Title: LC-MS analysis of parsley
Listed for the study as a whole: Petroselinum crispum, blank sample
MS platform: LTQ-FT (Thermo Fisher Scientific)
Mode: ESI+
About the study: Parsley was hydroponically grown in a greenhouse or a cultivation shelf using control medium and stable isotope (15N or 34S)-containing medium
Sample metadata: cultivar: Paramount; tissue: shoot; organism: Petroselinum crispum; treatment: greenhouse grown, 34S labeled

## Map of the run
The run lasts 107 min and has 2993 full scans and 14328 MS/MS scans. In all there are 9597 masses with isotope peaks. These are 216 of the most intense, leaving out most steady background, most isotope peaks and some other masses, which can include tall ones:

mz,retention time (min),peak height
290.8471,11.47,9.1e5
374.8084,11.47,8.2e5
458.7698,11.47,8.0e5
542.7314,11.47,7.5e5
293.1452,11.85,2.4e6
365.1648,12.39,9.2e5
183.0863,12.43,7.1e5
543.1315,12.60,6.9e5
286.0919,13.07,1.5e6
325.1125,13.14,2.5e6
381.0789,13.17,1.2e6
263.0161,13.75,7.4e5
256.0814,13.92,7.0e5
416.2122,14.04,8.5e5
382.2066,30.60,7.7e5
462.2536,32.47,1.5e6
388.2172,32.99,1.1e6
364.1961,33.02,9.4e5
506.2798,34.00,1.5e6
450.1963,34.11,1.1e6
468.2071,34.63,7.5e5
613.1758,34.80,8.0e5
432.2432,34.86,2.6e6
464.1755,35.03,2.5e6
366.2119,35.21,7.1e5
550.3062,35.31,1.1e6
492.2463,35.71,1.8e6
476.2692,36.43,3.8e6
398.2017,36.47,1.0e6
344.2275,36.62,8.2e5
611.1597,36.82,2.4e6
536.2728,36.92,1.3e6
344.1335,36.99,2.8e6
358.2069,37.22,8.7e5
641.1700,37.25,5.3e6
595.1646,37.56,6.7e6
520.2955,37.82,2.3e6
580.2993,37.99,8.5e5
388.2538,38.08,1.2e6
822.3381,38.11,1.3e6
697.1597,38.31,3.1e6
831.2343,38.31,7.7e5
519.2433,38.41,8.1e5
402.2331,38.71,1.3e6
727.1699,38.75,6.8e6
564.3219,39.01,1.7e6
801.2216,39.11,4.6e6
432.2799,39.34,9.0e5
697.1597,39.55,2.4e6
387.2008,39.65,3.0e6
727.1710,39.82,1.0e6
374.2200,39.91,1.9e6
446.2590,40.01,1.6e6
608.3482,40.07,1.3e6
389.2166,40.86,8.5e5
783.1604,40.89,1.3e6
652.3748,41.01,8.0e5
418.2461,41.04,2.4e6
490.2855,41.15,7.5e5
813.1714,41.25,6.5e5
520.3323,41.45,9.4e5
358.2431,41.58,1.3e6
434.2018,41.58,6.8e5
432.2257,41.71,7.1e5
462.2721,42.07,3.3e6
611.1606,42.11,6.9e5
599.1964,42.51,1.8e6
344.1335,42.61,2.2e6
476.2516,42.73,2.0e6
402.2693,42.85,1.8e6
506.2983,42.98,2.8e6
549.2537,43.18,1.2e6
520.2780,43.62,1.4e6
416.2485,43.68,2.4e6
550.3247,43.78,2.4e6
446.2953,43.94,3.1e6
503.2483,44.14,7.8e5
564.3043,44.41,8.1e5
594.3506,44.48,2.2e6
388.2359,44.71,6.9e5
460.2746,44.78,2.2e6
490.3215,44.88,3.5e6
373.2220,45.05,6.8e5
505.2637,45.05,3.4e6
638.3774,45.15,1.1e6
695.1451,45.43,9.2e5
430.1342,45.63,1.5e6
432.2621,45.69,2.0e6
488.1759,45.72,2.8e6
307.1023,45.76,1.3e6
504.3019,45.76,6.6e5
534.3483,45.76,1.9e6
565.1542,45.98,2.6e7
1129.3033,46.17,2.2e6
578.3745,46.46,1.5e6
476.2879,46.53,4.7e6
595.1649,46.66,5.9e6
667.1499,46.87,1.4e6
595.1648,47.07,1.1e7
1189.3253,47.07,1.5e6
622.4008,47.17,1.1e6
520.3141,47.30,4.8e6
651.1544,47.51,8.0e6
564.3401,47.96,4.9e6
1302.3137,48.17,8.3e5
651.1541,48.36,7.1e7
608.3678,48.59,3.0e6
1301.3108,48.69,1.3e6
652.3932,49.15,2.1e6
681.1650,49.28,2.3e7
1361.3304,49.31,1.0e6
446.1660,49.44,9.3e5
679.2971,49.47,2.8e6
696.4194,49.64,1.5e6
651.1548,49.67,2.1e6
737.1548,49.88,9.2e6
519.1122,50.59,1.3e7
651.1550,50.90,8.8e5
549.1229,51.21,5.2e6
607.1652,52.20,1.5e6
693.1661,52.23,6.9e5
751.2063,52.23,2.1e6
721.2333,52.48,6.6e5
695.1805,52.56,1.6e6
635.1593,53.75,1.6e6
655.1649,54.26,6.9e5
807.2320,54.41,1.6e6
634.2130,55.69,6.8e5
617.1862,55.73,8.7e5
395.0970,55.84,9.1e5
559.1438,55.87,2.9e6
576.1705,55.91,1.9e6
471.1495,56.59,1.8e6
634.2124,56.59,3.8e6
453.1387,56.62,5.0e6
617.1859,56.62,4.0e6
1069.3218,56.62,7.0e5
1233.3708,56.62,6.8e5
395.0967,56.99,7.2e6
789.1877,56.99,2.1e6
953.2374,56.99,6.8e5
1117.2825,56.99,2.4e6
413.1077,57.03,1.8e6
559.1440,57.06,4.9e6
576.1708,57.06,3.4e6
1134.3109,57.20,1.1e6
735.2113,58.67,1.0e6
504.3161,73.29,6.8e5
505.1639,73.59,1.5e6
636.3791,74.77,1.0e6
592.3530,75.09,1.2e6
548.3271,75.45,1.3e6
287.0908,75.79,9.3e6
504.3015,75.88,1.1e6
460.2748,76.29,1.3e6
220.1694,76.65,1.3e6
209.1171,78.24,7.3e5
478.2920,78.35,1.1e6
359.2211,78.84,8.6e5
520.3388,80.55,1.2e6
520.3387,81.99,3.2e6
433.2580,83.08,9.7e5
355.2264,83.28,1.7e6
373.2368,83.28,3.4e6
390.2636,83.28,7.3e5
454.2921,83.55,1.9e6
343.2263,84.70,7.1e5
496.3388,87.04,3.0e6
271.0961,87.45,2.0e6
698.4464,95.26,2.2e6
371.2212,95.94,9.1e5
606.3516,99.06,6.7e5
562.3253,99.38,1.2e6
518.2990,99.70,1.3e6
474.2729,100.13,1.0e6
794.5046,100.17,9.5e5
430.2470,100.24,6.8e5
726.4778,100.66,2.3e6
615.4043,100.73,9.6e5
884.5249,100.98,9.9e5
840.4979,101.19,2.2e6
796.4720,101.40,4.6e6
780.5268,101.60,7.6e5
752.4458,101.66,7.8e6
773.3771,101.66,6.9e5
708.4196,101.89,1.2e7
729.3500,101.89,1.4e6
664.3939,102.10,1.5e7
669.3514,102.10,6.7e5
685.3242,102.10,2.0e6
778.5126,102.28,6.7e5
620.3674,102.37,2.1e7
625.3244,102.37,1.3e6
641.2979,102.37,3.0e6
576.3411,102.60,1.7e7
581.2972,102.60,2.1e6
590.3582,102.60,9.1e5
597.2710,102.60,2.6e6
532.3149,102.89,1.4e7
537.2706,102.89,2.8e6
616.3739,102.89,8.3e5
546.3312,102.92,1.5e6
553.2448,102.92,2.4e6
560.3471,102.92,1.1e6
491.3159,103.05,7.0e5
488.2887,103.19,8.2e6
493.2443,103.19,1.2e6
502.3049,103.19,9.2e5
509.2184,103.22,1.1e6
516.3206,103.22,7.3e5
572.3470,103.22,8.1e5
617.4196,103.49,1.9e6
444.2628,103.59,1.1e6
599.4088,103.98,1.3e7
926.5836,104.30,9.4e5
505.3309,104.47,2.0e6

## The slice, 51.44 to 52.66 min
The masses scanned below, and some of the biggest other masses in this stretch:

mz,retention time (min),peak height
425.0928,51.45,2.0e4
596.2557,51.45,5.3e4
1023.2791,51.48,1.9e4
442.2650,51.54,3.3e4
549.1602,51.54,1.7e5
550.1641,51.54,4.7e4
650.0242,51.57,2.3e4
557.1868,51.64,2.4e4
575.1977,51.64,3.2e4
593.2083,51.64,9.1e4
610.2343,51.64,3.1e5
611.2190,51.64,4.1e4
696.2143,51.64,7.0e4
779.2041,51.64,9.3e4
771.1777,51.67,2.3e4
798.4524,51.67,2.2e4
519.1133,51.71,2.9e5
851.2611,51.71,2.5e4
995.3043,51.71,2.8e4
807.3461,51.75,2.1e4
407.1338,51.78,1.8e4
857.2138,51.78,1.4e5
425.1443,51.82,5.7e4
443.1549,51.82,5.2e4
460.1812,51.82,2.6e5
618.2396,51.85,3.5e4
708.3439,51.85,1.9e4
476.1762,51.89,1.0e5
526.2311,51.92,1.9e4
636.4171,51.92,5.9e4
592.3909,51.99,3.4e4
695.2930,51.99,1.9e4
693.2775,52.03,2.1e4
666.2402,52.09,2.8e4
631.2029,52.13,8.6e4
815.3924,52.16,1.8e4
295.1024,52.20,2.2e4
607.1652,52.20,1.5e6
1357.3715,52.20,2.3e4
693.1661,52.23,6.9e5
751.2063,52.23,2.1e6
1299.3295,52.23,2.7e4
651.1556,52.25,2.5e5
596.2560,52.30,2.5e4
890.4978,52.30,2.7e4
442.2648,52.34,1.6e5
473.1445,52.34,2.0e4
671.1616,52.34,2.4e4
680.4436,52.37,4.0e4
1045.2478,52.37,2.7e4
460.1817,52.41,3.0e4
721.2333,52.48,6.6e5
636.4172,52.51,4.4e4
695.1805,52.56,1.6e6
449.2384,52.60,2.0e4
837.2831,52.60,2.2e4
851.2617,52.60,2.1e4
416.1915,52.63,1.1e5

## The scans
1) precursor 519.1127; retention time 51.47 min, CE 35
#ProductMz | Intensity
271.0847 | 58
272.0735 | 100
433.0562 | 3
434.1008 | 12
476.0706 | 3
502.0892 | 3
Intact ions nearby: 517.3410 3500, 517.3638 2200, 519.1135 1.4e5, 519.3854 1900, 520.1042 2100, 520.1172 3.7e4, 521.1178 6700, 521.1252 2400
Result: Ion formula C24H23O13+; adduct and structure open. A better scan would help confirm this.

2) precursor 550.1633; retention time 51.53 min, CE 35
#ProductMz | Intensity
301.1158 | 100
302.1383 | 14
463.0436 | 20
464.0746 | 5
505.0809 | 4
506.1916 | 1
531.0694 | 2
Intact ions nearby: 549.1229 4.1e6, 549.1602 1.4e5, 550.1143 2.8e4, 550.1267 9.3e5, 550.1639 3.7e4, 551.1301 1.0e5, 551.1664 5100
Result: No formula scored well. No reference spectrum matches. The spectrum may be mixed.

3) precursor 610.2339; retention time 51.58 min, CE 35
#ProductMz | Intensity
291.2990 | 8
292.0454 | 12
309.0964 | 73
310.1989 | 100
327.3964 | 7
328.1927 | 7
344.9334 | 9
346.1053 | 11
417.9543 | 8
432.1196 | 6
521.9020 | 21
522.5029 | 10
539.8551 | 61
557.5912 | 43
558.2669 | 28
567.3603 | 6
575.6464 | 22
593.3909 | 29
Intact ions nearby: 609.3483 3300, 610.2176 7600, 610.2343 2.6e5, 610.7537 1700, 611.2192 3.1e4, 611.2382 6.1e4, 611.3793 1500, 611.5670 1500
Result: Best ion formula, uncertain: C25H40NO16+. Much of the strong signal is not assigned to this ion.

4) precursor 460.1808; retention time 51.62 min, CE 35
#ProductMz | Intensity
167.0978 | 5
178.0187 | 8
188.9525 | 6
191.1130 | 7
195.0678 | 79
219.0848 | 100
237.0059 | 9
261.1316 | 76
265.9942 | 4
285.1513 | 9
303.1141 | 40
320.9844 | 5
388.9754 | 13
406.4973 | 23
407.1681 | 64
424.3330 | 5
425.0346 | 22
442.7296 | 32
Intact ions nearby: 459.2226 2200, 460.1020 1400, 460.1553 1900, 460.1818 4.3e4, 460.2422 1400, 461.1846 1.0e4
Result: Best ion formula, uncertain: C20H30NO11+. A better scan would help confirm this.

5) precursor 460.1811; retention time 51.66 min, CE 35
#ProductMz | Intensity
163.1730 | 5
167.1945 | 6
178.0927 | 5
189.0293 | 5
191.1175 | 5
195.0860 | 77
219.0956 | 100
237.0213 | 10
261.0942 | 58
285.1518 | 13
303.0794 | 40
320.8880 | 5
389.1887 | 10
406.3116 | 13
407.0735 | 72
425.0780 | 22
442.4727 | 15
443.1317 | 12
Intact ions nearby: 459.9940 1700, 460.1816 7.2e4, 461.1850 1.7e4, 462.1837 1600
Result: Best ion formula, uncertain: C20H30NO11+. A better scan would help confirm this. Much of the strong signal is not assigned to this ion.

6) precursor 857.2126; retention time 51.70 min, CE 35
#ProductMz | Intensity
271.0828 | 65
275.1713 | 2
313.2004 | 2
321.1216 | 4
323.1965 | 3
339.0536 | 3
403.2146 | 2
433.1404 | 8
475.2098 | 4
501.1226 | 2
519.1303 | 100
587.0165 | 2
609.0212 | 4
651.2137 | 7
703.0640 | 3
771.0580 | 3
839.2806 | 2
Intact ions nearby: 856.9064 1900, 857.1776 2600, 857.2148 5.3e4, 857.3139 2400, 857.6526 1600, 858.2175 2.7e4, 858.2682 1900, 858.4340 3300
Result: Best ion formula, uncertain: C40H41O21+. A better scan would help confirm this.
Peak assignments: m/z 519.1303 C28H23O10+

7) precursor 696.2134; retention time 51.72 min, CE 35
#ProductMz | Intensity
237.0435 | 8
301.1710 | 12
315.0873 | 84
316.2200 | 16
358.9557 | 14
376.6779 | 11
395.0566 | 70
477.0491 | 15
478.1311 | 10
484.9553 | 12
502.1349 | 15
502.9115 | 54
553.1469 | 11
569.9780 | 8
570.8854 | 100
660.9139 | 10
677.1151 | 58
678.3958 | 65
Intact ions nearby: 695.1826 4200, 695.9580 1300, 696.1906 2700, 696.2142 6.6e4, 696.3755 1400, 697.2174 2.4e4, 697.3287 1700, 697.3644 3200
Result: Best ion formula, uncertain: C31H38NO17+. Much of the strong signal is not assigned to this ion.

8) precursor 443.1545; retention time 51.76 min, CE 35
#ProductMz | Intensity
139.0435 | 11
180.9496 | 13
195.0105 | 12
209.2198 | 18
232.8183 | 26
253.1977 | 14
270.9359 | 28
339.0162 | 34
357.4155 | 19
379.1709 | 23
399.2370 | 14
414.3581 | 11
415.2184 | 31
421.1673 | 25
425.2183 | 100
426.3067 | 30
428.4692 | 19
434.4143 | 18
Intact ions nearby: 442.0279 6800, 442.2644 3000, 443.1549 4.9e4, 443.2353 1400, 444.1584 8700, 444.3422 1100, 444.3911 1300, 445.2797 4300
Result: Best ion formula, uncertain: C20H27O11+. Another ion of the same compound would help confirm this. Much of the strong signal is not assigned to this ion.

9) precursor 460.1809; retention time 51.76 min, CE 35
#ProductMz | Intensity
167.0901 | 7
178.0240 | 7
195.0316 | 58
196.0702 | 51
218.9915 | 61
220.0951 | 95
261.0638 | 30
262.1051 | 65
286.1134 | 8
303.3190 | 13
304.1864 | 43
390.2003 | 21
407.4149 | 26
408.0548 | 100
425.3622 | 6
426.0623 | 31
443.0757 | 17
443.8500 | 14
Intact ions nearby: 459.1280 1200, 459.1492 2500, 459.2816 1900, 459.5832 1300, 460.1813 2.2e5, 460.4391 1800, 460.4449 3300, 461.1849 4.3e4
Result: Best ion formula, uncertain: C20H30NO11+.

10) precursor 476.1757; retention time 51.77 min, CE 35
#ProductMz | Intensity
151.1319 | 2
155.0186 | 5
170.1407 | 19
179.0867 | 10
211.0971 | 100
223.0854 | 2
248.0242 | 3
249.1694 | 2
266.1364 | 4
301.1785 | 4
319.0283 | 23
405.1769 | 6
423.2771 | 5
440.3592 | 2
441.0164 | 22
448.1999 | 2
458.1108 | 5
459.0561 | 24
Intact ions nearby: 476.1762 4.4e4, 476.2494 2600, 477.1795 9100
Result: Best ion formula, uncertain: C20H30NO12+.
Peak assignments: m/z 405.1769 C18H29O10+ (loss of C2HNO2); m/z 319.0283 C11H11O11+ (loss of C9H19NO); m/z 301.1785 C19H25O3+ (loss of CH5NO9); m/z 211.0971 C11H15O4+

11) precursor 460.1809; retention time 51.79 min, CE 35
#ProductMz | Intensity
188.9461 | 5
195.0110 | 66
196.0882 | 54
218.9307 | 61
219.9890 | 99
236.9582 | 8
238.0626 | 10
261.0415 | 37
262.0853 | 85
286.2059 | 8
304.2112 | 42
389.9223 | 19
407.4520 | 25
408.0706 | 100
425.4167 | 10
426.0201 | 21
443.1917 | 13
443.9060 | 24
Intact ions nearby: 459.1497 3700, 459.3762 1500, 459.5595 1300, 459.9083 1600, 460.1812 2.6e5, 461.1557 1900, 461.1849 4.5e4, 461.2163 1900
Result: Best ion formula, uncertain: C20H30NO11+. A better scan would help confirm this. Much of the strong signal is not assigned to this ion.

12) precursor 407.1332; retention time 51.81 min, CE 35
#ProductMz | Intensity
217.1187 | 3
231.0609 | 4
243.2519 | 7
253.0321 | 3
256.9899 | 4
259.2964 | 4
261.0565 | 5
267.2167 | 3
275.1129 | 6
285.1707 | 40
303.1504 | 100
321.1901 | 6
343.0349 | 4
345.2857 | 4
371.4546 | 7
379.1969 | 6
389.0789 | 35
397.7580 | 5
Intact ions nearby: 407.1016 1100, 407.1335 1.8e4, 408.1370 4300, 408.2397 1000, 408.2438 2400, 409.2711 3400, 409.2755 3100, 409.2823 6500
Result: Best ion formula, uncertain: C20H23O9+. Possibly formed in the source. Much of the strong signal is not assigned to this ion.

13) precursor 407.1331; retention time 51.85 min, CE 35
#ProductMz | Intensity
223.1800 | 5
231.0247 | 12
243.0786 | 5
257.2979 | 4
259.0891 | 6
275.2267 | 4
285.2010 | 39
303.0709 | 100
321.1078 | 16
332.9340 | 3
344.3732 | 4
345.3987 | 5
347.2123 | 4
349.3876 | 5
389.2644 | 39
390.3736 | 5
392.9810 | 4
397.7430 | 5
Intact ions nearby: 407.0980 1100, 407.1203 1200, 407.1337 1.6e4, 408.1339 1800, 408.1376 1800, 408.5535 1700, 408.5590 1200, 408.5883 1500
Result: Best ion formula, uncertain: C20H23O9+. Possibly formed in the source. Much of the strong signal is not assigned to this ion.

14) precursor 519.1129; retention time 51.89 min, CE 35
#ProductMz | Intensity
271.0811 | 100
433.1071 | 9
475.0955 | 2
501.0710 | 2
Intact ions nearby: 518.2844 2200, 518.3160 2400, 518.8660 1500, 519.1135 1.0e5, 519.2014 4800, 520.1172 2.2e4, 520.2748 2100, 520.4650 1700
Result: Best ion formula, uncertain: C24H23O13+. Possibly formed in the source.
Peak assignments: m/z 271.0811 C12H15O7+

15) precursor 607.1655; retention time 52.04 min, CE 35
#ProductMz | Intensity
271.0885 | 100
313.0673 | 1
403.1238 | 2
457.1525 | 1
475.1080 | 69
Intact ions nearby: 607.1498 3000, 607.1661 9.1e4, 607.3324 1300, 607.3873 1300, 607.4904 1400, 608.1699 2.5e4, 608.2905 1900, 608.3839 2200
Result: Ion formula C28H31O15+; adduct and structure open. A better scan would help confirm this. Much of the strong signal is not assigned to this ion.

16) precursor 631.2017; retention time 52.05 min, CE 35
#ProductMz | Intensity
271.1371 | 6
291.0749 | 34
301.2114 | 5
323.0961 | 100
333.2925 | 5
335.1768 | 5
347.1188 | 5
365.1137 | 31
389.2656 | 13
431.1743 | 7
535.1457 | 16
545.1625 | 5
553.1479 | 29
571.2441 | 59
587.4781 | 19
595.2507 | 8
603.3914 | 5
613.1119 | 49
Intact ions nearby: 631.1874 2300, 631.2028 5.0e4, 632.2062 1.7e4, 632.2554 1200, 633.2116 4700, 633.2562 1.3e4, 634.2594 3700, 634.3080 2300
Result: Best ion formula, uncertain: C31H35O14+. Much of the strong signal is not assigned to this ion.

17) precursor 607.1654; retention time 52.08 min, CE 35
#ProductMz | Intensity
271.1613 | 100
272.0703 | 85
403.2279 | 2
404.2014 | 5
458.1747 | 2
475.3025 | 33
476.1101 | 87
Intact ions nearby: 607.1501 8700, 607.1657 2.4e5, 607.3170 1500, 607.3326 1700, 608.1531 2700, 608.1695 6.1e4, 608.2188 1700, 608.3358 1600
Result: Ion formula C28H31O15+; adduct and structure open. A better scan would help confirm this.

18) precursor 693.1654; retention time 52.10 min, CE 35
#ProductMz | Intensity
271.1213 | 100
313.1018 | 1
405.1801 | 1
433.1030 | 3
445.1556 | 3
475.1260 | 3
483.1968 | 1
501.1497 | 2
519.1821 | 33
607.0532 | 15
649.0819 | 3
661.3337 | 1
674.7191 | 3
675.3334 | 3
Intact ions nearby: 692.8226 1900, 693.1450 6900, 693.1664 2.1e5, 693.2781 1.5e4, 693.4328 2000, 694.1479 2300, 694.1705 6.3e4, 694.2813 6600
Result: Tentative formulas, best first: C25H34N4O17P+, score 0.12. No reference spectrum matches.

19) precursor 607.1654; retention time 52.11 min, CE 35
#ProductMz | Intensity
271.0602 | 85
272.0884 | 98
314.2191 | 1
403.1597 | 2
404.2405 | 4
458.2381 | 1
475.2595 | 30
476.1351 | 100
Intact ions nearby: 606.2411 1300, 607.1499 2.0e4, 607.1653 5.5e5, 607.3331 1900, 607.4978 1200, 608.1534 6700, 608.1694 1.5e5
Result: Ion C28H31O15+, likely [M+H]+ of C28H30O15; structure open. A better scan would help confirm this.
Peak assignments: m/z 272.0884 C12H16O7+•; m/z 271.0602 C15H11O5+

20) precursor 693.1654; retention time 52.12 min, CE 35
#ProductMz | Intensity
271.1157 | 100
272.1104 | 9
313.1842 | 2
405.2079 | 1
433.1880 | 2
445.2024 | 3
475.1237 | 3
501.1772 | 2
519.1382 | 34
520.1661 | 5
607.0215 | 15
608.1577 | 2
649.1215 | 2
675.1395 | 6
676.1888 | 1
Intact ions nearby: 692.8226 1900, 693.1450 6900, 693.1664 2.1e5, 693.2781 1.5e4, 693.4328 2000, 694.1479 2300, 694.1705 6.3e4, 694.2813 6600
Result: Tentative formulas, best first: C30H30N4NaO14+, score 0.16. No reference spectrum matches.

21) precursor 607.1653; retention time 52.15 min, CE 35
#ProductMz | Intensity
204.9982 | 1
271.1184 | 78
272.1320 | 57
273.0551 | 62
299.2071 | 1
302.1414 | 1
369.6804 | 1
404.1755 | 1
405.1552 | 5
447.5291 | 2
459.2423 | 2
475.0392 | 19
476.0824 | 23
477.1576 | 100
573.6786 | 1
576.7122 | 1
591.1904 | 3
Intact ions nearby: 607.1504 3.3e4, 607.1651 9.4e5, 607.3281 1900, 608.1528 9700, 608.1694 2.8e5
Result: Ion formula C28H31O15+; adduct and structure open. A better scan would help confirm this.

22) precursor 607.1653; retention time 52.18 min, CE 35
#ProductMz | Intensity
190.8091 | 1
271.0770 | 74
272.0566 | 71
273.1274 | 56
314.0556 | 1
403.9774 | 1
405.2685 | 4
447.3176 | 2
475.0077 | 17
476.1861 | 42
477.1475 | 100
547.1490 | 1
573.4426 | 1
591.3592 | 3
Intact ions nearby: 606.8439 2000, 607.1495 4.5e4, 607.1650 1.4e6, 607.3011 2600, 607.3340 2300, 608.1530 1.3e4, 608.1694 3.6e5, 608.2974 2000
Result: Ion formula C28H31O15+; adduct and structure open. A better scan would help confirm this. Much of the strong signal is not assigned to this ion.

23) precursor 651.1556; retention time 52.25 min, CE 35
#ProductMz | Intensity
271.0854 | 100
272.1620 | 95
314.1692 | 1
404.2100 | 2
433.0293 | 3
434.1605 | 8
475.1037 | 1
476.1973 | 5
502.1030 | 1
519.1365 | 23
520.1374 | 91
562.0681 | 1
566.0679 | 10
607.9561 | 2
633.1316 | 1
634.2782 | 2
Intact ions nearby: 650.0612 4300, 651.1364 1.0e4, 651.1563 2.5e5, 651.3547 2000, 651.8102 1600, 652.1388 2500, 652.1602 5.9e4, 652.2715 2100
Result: Ion formula C29H31O17+; adduct and structure open. A better scan would help confirm this.

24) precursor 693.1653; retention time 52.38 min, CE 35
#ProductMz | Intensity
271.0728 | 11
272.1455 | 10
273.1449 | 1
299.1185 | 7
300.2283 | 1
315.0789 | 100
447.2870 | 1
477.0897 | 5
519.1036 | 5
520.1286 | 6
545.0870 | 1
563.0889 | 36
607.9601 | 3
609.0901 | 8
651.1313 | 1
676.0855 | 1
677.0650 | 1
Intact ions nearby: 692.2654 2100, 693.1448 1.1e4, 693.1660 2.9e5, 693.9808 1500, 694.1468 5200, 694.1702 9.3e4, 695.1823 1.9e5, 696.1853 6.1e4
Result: Tentative formulas, best first: C30H30N4NaO14+, score 0.16. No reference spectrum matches.

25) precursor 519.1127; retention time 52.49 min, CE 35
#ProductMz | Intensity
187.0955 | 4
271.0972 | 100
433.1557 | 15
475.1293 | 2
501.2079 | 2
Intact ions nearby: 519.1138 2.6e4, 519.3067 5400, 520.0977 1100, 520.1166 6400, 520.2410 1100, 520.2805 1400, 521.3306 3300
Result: Best ion formula, uncertain: C24H23O13+. Possibly formed in the source.
Peak assignments: m/z 271.0972 C16H15O4+

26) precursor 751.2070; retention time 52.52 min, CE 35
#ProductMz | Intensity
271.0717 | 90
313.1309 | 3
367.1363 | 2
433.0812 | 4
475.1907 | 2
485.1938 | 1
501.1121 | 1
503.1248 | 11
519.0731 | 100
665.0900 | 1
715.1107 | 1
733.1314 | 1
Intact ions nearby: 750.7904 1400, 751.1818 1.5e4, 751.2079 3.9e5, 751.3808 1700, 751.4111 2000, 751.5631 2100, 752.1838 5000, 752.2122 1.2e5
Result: Tentative formulas, best first: C28H40N4O18P+, score 0.23. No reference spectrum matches.

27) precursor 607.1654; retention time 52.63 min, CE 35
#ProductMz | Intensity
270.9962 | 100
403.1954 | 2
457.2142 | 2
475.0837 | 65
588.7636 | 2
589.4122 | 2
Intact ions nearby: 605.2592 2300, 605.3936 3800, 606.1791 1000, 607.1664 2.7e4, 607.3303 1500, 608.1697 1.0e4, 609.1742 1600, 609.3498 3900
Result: Ion formula C28H31O15+; adduct and structure open. A better scan would help confirm this. Much of the strong signal is not assigned to this ion.

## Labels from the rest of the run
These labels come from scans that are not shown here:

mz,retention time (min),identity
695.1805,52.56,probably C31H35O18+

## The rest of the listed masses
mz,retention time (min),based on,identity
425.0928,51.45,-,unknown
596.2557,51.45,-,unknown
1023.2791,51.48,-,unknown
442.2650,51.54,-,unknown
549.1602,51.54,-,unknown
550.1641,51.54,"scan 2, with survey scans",probably an isotope peak of 549.1602
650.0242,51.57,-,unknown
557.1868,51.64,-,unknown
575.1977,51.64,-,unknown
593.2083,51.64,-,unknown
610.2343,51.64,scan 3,tentatively C25H40NO16+ (the spectrum may be mixed)
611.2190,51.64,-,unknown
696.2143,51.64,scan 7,tentatively C31H38NO17+ (the spectrum may be mixed)
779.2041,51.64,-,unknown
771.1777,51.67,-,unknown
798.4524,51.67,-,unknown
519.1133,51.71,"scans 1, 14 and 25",probably C24H23O13+
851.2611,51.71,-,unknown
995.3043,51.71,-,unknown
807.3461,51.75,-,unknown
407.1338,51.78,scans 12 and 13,tentatively C20H23O9+ (the spectrum may be mixed)
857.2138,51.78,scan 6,tentatively C40H41O21+
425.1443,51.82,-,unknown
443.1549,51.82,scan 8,tentatively C20H27O11+ (the spectrum may be mixed)
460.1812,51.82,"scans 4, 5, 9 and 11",tentatively C20H30NO11+
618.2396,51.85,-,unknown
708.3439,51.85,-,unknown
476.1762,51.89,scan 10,tentatively C20H30NO12+
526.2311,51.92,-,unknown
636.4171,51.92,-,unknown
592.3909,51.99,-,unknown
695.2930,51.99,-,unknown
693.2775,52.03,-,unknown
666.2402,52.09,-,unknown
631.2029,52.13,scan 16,tentatively C31H35O14+ (the spectrum may be mixed)
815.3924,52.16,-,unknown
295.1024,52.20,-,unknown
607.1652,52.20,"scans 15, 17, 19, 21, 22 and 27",probably C28H30O15 [M+H]+
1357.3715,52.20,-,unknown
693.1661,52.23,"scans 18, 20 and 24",unknown
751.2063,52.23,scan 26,unknown
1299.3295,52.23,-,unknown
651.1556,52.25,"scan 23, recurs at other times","probably C29H31O17+ (perhaps background, or a peak's tail)"
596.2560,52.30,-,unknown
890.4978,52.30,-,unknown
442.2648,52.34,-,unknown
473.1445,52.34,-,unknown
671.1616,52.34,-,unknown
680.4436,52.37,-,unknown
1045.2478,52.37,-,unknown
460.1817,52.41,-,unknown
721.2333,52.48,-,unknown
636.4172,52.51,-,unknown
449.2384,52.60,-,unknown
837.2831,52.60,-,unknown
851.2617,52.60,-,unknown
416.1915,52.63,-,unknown